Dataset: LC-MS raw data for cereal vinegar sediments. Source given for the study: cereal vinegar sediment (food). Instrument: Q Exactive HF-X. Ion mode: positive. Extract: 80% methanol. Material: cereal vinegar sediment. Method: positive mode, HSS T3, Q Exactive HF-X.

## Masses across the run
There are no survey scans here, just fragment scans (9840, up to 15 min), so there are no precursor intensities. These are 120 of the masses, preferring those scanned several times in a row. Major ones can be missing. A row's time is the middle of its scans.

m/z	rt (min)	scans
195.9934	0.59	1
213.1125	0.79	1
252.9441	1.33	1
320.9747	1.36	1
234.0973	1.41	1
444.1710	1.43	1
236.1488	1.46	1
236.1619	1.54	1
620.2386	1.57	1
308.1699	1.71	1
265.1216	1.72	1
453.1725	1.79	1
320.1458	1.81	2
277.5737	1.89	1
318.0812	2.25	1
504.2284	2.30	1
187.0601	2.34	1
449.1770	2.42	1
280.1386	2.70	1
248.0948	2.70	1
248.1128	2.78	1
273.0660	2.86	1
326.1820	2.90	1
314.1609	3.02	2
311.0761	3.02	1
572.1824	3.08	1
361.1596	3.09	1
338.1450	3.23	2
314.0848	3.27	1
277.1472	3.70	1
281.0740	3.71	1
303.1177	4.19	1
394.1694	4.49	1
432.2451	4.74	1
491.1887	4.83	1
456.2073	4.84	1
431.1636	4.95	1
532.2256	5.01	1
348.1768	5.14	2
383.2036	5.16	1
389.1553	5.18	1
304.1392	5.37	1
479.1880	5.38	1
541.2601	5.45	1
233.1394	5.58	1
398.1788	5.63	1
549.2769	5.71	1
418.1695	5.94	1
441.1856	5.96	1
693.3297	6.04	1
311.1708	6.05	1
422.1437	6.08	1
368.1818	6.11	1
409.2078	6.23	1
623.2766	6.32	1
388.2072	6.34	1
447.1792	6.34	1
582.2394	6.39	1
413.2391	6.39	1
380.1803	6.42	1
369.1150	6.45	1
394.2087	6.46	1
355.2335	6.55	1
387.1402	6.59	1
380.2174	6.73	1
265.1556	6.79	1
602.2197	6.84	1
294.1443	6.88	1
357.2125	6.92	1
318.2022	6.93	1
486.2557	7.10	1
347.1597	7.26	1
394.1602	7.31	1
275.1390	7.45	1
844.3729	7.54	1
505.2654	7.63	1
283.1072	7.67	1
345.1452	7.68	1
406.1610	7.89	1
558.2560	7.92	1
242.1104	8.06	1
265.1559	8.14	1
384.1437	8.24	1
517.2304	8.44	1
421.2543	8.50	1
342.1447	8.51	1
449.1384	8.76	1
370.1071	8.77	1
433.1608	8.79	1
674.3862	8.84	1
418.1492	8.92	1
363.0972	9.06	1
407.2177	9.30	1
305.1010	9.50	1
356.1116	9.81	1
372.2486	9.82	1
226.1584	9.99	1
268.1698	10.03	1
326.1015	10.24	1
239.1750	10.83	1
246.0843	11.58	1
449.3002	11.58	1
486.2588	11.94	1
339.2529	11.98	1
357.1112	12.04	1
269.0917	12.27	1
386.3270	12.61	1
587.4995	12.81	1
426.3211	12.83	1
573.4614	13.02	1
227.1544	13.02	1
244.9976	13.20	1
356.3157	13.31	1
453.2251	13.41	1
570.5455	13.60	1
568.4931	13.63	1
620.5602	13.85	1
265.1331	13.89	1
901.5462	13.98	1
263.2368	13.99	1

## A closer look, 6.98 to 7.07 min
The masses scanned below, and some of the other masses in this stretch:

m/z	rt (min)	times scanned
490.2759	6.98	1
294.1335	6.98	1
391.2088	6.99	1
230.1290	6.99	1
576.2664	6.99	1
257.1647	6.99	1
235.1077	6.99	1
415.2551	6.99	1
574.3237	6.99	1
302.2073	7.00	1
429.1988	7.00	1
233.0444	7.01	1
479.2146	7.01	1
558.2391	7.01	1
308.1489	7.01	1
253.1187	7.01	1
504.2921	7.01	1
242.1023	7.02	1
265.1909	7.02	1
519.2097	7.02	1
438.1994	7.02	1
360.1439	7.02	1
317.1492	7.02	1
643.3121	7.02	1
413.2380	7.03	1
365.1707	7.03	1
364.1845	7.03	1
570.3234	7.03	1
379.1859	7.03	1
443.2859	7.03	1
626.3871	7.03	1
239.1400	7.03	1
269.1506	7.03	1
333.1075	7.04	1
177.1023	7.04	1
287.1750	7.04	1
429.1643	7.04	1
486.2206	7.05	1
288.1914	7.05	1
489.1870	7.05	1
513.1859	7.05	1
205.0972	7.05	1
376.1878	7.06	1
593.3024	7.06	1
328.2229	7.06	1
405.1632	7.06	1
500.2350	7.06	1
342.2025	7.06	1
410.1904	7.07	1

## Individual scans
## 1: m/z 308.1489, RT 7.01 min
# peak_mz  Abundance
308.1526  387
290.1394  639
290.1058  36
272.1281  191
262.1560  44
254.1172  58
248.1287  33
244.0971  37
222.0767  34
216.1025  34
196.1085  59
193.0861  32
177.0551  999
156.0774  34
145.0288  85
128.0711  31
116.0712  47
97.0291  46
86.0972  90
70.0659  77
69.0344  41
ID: C16H22NO5+; most likely C16H21NO5 as [M+H]+. No structure assigned.
Assigned peaks:
- 308.1526 precursor
- 290.1394 C16H20NO4+ (H2O lost)
- 177.0551 C10H9O3+ (C6H13NO2 lost)
- 145.0288 C9H5O2+ (C7H17NO3 lost)
- 116.0712 C5H10NO2+ (C11H12O3 lost)
- 97.0291 C5H5O2+
- 86.0972 C5H12N+
- 70.0659 C4H8N+
- 69.0344 C4H5O+

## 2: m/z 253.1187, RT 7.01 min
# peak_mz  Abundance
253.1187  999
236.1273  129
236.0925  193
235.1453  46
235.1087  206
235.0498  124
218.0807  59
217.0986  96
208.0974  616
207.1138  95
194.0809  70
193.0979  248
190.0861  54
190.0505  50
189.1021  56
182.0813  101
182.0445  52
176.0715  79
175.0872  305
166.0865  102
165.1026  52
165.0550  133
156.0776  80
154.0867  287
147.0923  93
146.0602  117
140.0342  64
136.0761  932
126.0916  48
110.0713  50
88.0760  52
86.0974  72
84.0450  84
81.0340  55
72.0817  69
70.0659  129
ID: Composition C12H17N2O4+; not identified further.
Assigned peaks:
- 253.1187 precursor
- 236.0925 C12H14NO4+ (NH3 lost)
- 235.1087 C12H15N2O3+ (H2O lost)
- 217.0986 C12H13N2O2+ (2 H2O lost)
- 208.0974 C11H14NO3+ (CH3NO lost)
- 207.1138 C11H15N2O2+ (CH2O2 lost)
- 193.0979 C10H13N2O2+ (C2H4O2 lost)
- 190.0505 C10H8NO3+
- 182.0813 C9H12NO3+ (C3H5NO lost)
- 176.0715 C10H10NO2+ (C2H7NO2 lost)
- 175.0872 C10H11N2O+ (C2H6O3 lost)
- 166.0865 C9H12NO2+ (C3H5NO2 lost)
- 165.1026 C9H13N2O+ (C3H4O3 lost)
- 165.0550 C9H9O3+ (C3H8N2O lost)
- 154.0867 C8H12NO2+ (C4H5NO2 lost)
- 147.0923 C9H11N2+ (C3H6O4 lost)
- 146.0602 C9H8NO+ (C3H9NO3 lost)
- 140.0342 C6H6NO3+ (C6H11NO lost)
- 136.0761 C8H10NO+ (C4H7NO3 lost)
- 126.0916 C7H12NO+ (C5H5NO3 lost)
- 88.0760 C4H10NO+ (C8H7NO3 lost)
- 86.0974 C5H12N+ (C7H5NO4 lost)
- 84.0450 C4H6NO+ (C8H11NO3 lost)
- 81.0340 C5H5O+ (C7H12N2O3 lost)
- 72.0817 C4H10N+ (C8H7NO4 lost)
- 70.0659 C4H8N+ (C8H9NO4 lost)

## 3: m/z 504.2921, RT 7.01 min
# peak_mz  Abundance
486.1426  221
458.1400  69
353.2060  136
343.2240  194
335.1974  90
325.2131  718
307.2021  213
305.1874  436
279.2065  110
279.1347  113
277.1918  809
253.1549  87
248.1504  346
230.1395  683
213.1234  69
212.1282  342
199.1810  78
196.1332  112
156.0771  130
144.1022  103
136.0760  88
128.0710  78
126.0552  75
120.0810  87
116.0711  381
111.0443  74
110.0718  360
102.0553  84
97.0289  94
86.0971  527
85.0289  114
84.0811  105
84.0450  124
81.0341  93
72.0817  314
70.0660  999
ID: C23H42N3O9+; most likely C23H41N3O9 as [M+H]+. No structure assigned.
Assigned peaks:
- 343.2240 C17H31N2O5+ (C6H11NO4 lost)
- 325.2131 C17H29N2O4+ (C6H13NO5 lost)
- 307.2021 C17H27N2O3+ (C6H15NO6 lost)
- 277.1918 C16H25N2O2+
- 253.1549 C13H21N2O3+
- 248.1504 C11H22NO5+
- 230.1395 C11H20NO4+
- 213.1234 C10H17N2O3+
- 212.1282 C11H18NO3+
- 199.1810 C11H23N2O+
- 196.1332 C11H18NO2+
- 156.0771 C6H10N3O2+
- 144.1022 C7H14NO2+
- 136.0760 C8H10NO+
- 128.0710 C6H10NO2+
- 126.0552 C6H8NO2+
- 120.0810 C8H10N+
- 116.0711 C5H10NO2+
- 111.0443 C6H7O2+
- 110.0718 C5H8N3+
- 102.0553 C4H8NO2+
- 97.0289 C5H5O2+
- 86.0971 C5H12N+
- 85.0289 C4H5O2+
- 84.0811 C5H10N+
- 84.0450 C4H6NO+
- 81.0341 C5H5O+
- 72.0817 C4H10N+
- 70.0660 C4H8N+

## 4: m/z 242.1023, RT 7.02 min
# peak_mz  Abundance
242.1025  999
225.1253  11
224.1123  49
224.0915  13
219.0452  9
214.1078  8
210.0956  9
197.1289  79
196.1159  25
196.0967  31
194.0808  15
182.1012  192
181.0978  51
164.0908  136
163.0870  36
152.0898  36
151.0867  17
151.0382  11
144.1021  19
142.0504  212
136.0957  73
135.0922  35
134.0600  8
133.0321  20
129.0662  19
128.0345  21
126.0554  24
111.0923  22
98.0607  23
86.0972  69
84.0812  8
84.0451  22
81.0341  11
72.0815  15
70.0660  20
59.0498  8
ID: Precursor loses CH2O2 to 196.0967. By mass alone: 142.0504 C6H8NO3+, 135.0922 C8H11N2+, 128.0345 C5H6NO3+, 126.0554 C6H8NO2+, 111.0923 C6H11N2+, 98.0607 C5H8NO+, 86.0972 C5H12N+, 84.0451 C4H6NO+, 81.0341 C5H5O+, 72.0815 C4H10N+, 70.0660 C4H8N+. Commonly read as 86.0972 (leucine or isoleucine immonium), though other structures fit.

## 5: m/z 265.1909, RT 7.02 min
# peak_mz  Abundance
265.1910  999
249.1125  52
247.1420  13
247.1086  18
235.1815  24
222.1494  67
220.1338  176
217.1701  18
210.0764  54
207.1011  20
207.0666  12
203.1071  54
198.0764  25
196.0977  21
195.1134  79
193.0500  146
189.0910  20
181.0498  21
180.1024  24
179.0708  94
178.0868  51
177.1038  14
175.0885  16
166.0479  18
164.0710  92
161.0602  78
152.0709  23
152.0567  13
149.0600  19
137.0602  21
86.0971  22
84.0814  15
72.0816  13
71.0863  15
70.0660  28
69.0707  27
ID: Precursor loses CH2O to 235.1815, C2H7N to 220.1338. By mass alone: 152.0709 C8H10NO2+, 86.0971 C5H12N+, 84.0814 C5H10N+, 72.0816 C4H10N+, 71.0863 C5H11+, 70.0660 C4H8N+, 69.0707 C5H9+. Commonly read as 70.0660 (proline immonium), though other structures fit.

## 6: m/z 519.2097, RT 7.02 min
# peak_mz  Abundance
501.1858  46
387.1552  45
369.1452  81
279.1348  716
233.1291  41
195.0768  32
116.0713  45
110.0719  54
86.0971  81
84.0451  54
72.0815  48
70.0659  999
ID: By mass alone: 110.0719 C5H8N3+, 86.0971 C5H12N+, 84.0451 C4H6NO+, 70.0659 C4H8N+. Commonly read as 70.0659 (proline immonium), though other structures fit.

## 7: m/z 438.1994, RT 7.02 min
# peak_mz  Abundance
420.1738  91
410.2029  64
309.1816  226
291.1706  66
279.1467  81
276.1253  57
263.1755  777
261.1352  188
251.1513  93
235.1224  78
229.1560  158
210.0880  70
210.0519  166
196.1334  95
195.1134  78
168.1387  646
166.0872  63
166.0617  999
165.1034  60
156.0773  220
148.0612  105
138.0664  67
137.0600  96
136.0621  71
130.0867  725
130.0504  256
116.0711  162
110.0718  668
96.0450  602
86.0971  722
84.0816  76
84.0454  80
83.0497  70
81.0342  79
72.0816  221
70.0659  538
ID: By mass alone: 168.1387 C10H18NO+, 166.0872 C9H12NO2+, 165.1034 C9H13N2O+, 156.0773 C6H10N3O2+, 148.0612 C5H10NO4+, 138.0664 C6H8N3O+, 136.0621 C5H6N5+, 130.0867 C6H12NO2+, 130.0504 C5H8NO3+, 116.0711 C5H10NO2+, 110.0718 C5H8N3+, 96.0450 C5H6NO+, 86.0971 C5H12N+, 84.0816 C5H10N+, 83.0497 C5H7O+, 81.0342 C5H5O+, 72.0816 C4H10N+, 70.0659 C4H8N+. Commonly read as 110.0718 (histidine immonium), 86.0971 (leucine or isoleucine immonium), 70.0659 (proline immonium), though other structures fit.

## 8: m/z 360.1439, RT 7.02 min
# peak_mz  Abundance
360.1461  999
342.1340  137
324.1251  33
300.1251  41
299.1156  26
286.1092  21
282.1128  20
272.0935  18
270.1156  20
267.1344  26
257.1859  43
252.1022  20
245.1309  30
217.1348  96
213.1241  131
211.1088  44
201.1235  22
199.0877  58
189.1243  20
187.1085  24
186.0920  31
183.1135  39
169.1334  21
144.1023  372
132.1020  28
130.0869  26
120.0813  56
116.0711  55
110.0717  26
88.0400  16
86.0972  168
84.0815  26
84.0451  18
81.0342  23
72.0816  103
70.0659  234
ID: Tentative composition C19H22NO6+. The call may need more than this one scan.
Assigned peaks:
- 360.1461 precursor
- 342.1340 C19H20NO5+ (H2O lost)
- 324.1251 C19H18NO4+ (2 H2O lost)
- 300.1251 C17H18NO4+ (C2H4O2 lost)
- 286.1092 C16H16NO4+ (C3H6O2 lost)
- 272.0935 C15H14NO4+ (C4H8O2 lost)
- 252.1022 C16H14NO2+ (C3H8O4 lost)
- 186.0920 C12H12NO+ (C7H10O5 lost)
- 144.1023 C7H14NO2+
- 132.1020 C6H14NO2+
- 130.0869 C6H12NO2+
- 120.0813 C8H10N+
- 116.0711 C5H10NO2+
- 88.0400 C3H6NO2+
- 86.0972 C5H12N+
- 84.0815 C5H10N+
- 84.0451 C4H6NO+
- 81.0342 C5H5O+
- 72.0816 C4H10N+
- 70.0659 C4H8N+

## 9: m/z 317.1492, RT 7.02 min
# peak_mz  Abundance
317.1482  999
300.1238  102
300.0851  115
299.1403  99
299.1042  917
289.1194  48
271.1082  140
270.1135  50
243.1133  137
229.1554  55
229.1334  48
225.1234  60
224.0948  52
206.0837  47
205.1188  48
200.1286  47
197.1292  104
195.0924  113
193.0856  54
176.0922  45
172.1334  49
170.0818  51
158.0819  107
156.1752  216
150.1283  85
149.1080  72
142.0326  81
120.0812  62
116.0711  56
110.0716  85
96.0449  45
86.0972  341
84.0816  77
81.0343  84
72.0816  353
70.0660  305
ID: Precursor loses NH3 to 300.1238, H2O to 299.1403, C2H6O to 271.1082. By mass alone: 170.0818 C8H12NO3+, 158.0819 C7H12NO3+, 150.1283 C10H16N+, 149.1080 C9H13N2+, 120.0812 C8H10N+, 116.0711 C5H10NO2+, 110.0716 C5H8N3+, 86.0972 C5H12N+, 84.0816 C5H10N+, 81.0343 C5H5O+, 72.0816 C4H10N+, 70.0660 C4H8N+. Commonly read as 86.0972 (leucine or isoleucine immonium), 70.0660 (proline immonium), though other structures fit.

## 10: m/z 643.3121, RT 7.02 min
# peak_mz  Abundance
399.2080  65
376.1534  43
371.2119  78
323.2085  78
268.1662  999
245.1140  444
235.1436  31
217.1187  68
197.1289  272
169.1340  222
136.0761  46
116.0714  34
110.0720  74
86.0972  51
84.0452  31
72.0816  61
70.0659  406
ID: By mass alone: 169.1340 C9H17N2O+, 110.0720 C5H8N3+, 86.0972 C5H12N+, 72.0816 C4H10N+, 70.0659 C4H8N+. Commonly read as 70.0659 (proline immonium), though other structures fit.

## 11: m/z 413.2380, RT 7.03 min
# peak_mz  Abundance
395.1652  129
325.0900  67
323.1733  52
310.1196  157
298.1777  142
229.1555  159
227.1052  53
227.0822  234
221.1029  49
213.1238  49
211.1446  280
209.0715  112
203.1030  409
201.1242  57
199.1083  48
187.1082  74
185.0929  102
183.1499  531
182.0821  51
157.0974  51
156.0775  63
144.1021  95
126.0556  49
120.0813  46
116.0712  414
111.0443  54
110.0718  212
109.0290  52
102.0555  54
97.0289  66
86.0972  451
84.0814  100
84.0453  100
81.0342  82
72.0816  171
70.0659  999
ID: C19H33N4O6+; most likely C19H32N4O6 as [M+H]+. No structure assigned. Class: Polypeptides.
Assigned peaks:
- 323.1733 C15H23N4O4+ (C4H10O2 lost)
- 298.1777 C14H24N3O4+ (C5H9NO2 lost)
- 229.1555 C11H21N2O3+ (C8H12N2O3 lost)
- 227.0822 C13H11N2O2+
- 221.1029 C9H17O6+ (C10H16N4 lost)
- 213.1238 C10H17N2O3+
- 211.1446 C11H19N2O2+
- 209.0715 C13H9N2O+
- 203.1030 C8H15N2O4+
- 201.1242 C9H17N2O3+
- 199.1083 C9H15N2O3+
- 187.1082 C8H15N2O3+
- 185.0929 C8H13N2O3+
- 183.1499 C10H19N2O+
- 182.0821 C9H12NO3+
- 157.0974 C7H13N2O2+
- 156.0775 C6H10N3O2+
- 144.1021 C7H14NO2+
- 126.0556 C6H8NO2+
- 120.0813 C8H10N+
- 116.0712 C5H10NO2+
- 111.0443 C6H7O2+
- 110.0718 C5H8N3+
- 109.0290 C6H5O2+
- 102.0555 C4H8NO2+
- 97.0289 C5H5O2+
- 86.0972 C5H12N+
- 84.0814 C5H10N+
- 84.0453 C4H6NO+
- 81.0342 C5H5O+
- 72.0816 C4H10N+
- 70.0659 C4H8N+

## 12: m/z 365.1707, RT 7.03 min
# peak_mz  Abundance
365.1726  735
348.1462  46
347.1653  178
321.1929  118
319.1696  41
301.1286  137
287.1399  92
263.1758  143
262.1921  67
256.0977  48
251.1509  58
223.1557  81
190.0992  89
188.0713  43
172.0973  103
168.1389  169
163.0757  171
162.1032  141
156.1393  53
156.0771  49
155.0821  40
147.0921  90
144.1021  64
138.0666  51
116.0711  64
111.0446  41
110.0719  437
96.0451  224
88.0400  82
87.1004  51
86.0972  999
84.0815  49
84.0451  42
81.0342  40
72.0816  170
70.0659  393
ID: By mass alone: 172.0973 C8H14NO3+, 168.1389 C10H18NO+, 162.1032 C9H12N3+, 156.1393 C9H18NO+, 147.0921 C9H11N2+, 144.1021 C7H14NO2+, 138.0666 C6H8N3O+, 116.0711 C5H10NO2+, 110.0719 C5H8N3+, 96.0451 C5H6NO+, 88.0400 C3H6NO2+, 86.0972 C5H12N+, 72.0816 C4H10N+, 70.0659 C4H8N+. Commonly read as 110.0719 (histidine immonium), 86.0972 (leucine or isoleucine immonium), 70.0659 (proline immonium), though other structures fit.

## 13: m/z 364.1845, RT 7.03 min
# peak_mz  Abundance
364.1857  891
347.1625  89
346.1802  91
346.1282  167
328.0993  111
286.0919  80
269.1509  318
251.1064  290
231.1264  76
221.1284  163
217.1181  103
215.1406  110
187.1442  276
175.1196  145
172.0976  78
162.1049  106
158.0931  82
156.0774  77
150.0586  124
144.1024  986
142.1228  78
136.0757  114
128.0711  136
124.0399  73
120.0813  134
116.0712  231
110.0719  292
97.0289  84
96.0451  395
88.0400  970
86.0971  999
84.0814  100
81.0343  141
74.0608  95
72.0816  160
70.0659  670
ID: By mass alone: 172.0976 C8H14NO3+, 158.0931 C6H12N3O2+, 156.0774 C6H10N3O2+, 144.1024 C7H14NO2+, 142.1228 C8H16NO+, 128.0711 C6H10NO2+, 124.0399 C6H6NO2+, 120.0813 C8H10N+, 116.0712 C5H10NO2+, 110.0719 C5H8N3+, 97.0289 C5H5O2+, 96.0451 C5H6NO+, 88.0400 C3H6NO2+, 86.0971 C5H12N+, 84.0814 C5H10N+, 81.0343 C5H5O+, 74.0608 C3H8NO+, 72.0816 C4H10N+, 70.0659 C4H8N+. Commonly read as 110.0719 (histidine immonium), 86.0971 (leucine or isoleucine immonium), 70.0659 (proline immonium), though other structures fit.

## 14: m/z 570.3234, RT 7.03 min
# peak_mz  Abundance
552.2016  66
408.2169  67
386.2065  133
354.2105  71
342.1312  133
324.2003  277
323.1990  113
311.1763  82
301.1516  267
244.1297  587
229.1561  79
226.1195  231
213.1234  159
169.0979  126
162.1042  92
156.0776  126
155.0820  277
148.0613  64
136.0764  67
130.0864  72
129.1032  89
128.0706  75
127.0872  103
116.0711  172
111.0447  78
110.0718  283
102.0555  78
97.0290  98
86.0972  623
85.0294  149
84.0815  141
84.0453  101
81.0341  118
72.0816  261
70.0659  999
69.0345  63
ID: Tentative composition C25H44N7O8+. The call may need more than this one scan.
Assigned peaks:
- 354.2105 C11H28N7O6+
- 342.1312 C14H20N3O7+
- 324.2003 C10H26N7O5+
- 323.1990 C17H27N2O4+
- 311.1763 C19H23N2O2+
- 301.1516 C12H21N4O5+
- 244.1297 C10H18N3O4+
- 229.1561 C11H21N2O3+
- 226.1195 C10H16N3O3+
- 169.0979 C8H13N2O2+
- 162.1042 C9H12N3+
- 156.0776 C6H10N3O2+
- 155.0820 C7H11N2O2+
- 148.0613 C5H10NO4+
- 136.0764 C8H10NO+
- 130.0864 C6H12NO2+
- 129.1032 C6H13N2O+
- 128.0706 C6H10NO2+
- 127.0872 C6H11N2O+
- 116.0711 C5H10NO2+
- 111.0447 C6H7O2+
- 110.0718 C5H8N3+
- 102.0555 C4H8NO2+
- 97.0290 C5H5O2+
- 86.0972 C5H12N+
- 85.0294 C4H5O2+
- 84.0815 C5H10N+
- 84.0453 C4H6NO+
- 81.0341 C5H5O+
- 72.0816 C4H10N+
- 70.0659 C4H8N+
- 69.0345 C4H5O+

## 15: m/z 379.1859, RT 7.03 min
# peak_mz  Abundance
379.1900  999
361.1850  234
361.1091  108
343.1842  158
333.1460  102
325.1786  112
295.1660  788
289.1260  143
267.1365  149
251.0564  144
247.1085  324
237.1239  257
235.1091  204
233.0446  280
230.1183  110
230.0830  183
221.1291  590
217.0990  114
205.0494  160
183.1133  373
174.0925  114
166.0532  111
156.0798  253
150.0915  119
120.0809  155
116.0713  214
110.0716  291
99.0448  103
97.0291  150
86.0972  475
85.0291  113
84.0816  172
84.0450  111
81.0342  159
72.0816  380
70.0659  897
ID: Precursor loses C2H6O to 333.1460. By mass alone: 120.0809 C8H10N+, 116.0713 C5H10NO2+, 110.0716 C5H8N3+, 99.0448 C5H7O2+, 97.0291 C5H5O2+, 86.0972 C5H12N+, 85.0291 C4H5O2+, 84.0816 C5H10N+, 84.0450 C4H6NO+, 81.0342 C5H5O+, 72.0816 C4H10N+, 70.0659 C4H8N+. Commonly read as 120.0809 (phenylalanine immonium), 110.0716 (histidine immonium), 86.0972 (leucine or isoleucine immonium), though other structures fit. Ranked ion formulas (unconfirmed): C19H27N2O6+ 0.31.

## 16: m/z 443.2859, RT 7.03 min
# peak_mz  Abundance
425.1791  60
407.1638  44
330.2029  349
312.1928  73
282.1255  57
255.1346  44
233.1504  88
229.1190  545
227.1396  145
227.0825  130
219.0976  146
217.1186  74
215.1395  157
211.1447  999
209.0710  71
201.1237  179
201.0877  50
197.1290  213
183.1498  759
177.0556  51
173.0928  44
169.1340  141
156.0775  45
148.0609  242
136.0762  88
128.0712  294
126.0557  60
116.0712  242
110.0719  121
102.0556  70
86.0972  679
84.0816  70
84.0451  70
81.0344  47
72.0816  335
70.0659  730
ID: C21H39N4O6+; most likely C21H38N4O6 as [M+H]+. No structure assigned. Class: Polypeptides.
Assigned peaks:
- 330.2029 C15H28N3O5+ (C6H11NO lost)
- 312.1928 C15H26N3O4+ (C6H13NO2 lost)
- 255.1346 C12H19N2O4+ (C9H20N2O2 lost)
- 233.1504 C10H21N2O4+
- 229.1190 C10H17N2O4+
- 227.1396 C11H19N2O3+
- 227.0825 C13H11N2O2+
- 219.0976 C8H15N2O5+
- 217.1186 C9H17N2O4+
- 215.1395 C10H19N2O3+
- 211.1447 C11H19N2O2+
- 209.0710 C13H9N2O+
- 201.1237 C9H17N2O3+
- 201.0877 C8H13N2O4+
- 197.1290 C10H17N2O2+
- 183.1498 C10H19N2O+
- 177.0556 C10H9O3+
- 173.0928 C7H13N2O3+
- 169.1340 C9H17N2O+
- 156.0775 C6H10N3O2+
- 148.0609 C5H10NO4+
- 136.0762 C8H10NO+
- 128.0712 C6H10NO2+
- 126.0557 C6H8NO2+
- 116.0712 C5H10NO2+
- 110.0719 C5H8N3+
- 102.0556 C4H8NO2+
- 86.0972 C5H12N+
- 84.0816 C5H10N+
- 84.0451 C4H6NO+
- 81.0344 C5H5O+
- 72.0816 C4H10N+
- 70.0659 C4H8N+

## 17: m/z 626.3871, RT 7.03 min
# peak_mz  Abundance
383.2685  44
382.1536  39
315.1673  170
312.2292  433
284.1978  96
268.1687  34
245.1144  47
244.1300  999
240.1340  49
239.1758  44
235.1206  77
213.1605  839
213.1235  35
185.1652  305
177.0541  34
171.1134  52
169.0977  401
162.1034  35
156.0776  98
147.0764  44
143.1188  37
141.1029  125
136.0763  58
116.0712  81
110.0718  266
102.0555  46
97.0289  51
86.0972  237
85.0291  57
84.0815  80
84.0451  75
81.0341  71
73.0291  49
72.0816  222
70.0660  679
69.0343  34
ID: Tentative composition C29H52N7O8+.
Assigned peaks:
- 315.1673 C13H23N4O5+
- 312.2292 C16H30N3O3+
- 284.1978 C14H26N3O3+
- 245.1144 C10H17N2O5+
- 244.1300 C10H18N3O4+
- 239.1758 C13H23N2O2+
- 235.1206 C11H15N4O2+
- 213.1605 C11H21N2O2+
- 185.1652 C10H21N2O+
- 171.1134 C8H15N2O2+
- 169.0977 C8H13N2O2+
- 156.0776 C6H10N3O2+
- 147.0764 C5H11N2O3+
- 141.1029 C7H13N2O+
- 136.0763 C8H10NO+
- 116.0712 C5H10NO2+
- 110.0718 C5H8N3+
- 102.0555 C4H8NO2+
- 97.0289 C5H5O2+
- 86.0972 C5H12N+
- 85.0291 C4H5O2+
- 84.0815 C5H10N+
- 84.0451 C4H6NO+
- 81.0341 C5H5O+
- 73.0291 C3H5O2+
- 72.0816 C4H10N+
- 70.0660 C4H8N+

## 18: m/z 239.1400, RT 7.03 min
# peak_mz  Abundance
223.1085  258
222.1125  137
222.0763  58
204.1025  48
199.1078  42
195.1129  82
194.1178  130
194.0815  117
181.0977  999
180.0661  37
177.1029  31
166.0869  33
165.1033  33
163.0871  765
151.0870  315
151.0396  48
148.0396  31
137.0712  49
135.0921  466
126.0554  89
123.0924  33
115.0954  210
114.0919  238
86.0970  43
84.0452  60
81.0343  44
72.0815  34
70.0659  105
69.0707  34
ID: By mass alone: 151.0870 C8H11N2O+, 135.0921 C8H11N2+, 126.0554 C6H8NO2+, 114.0919 C6H12NO+, 84.0452 C4H6NO+, 70.0659 C4H8N+.

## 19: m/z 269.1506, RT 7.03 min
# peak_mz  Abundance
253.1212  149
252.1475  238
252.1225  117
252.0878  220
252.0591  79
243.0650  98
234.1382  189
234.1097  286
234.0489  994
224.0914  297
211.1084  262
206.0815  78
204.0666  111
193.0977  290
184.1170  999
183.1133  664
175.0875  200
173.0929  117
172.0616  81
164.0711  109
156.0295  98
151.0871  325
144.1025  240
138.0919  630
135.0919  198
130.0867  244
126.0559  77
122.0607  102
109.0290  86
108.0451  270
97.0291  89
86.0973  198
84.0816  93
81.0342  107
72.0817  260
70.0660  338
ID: Tentative composition C13H21N2O4+. This scan alone may not settle the call.
Assigned peaks:
- 252.1475 C13H20N2O3+•
- 234.1382 C13H18N2O2+•
- 211.1084 C10H15N2O3+ (C3H6O lost)
- 206.0815 C11H12NO3+
- 193.0977 C10H13N2O2+ (C3H8O2 lost)
- 183.1133 C9H15N2O2+ (C4H6O2 lost)
- 175.0875 C10H11N2O+
- 173.0929 C7H13N2O3+ (C6H8O lost)
- 172.0616 C7H10NO4+ (C6H11N lost)
- 164.0711 C9H10NO2+ (C4H11NO2 lost)
- 156.0295 C6H6NO4+ (C7H15N lost)
- 151.0871 C8H11N2O+ (C5H10O3 lost)
- 144.1025 C7H14NO2+ (C6H7NO2 lost)
- 138.0919 C8H12NO+ (C5H9NO3 lost)
- 135.0919 C8H11N2+ (C5H10O4 lost)
- 130.0867 C6H12NO2+ (C7H9NO2 lost)
- 126.0559 C6H8NO2+ (C7H13NO2 lost)
- 122.0607 C7H8NO+ (C6H13NO3 lost)
- 109.0290 C6H5O2+ (C7H16N2O2 lost)
- 108.0451 C6H6NO+ (C7H15NO3 lost)
- 97.0291 C5H5O2+ (C8H16N2O2 lost)
- 86.0973 C5H12N+ (C8H9NO4 lost)
- 84.0816 C5H10N+ (C8H11NO4 lost)
- 81.0342 C5H5O+ (C8H16N2O3 lost)
- 72.0817 C4H10N+ (C9H11NO4 lost)
- 70.0660 C4H8N+ (C9H13NO4 lost)

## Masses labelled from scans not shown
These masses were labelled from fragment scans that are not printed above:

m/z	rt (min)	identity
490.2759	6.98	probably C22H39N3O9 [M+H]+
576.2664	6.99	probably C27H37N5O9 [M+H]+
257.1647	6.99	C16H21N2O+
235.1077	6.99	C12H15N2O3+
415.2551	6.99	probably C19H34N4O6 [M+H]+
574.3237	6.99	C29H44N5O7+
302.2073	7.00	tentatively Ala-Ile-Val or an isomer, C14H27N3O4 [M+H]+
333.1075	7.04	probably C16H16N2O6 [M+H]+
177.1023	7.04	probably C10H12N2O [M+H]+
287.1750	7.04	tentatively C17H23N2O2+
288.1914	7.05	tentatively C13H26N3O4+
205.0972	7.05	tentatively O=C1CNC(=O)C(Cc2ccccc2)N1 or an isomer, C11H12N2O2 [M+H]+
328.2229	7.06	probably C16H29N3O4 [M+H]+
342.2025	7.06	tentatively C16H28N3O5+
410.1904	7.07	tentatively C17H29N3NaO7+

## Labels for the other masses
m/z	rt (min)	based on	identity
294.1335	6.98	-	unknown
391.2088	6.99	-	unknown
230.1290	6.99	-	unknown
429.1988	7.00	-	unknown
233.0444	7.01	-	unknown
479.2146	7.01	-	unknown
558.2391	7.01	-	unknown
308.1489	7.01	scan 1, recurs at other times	probably C16H21NO5 [M+H]+ (perhaps background, or a peak's tail)
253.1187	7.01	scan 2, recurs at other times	C12H17N2O4+ (perhaps background, or a peak's tail)
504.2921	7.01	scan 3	probably C23H41N3O9 [M+H]+
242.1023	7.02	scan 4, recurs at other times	unknown (perhaps background, or a peak's tail)
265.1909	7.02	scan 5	unknown
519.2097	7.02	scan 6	unknown
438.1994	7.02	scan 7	unknown
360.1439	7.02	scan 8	tentatively C19H22NO6+
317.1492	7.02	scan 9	unknown
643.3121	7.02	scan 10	unknown
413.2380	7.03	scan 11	probably C19H32N4O6 [M+H]+
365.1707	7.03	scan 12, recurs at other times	unknown (perhaps background, or a peak's tail)
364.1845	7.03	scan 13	unknown
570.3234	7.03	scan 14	tentatively C25H44N7O8+
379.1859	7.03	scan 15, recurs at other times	unknown (perhaps background, or a peak's tail)
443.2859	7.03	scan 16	probably C21H38N4O6 [M+H]+
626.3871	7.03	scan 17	tentatively C29H52N7O8+
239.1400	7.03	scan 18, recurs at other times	unknown (perhaps background, or a peak's tail)
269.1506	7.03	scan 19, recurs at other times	tentatively C13H21N2O4+ (perhaps background, or a peak's tail)
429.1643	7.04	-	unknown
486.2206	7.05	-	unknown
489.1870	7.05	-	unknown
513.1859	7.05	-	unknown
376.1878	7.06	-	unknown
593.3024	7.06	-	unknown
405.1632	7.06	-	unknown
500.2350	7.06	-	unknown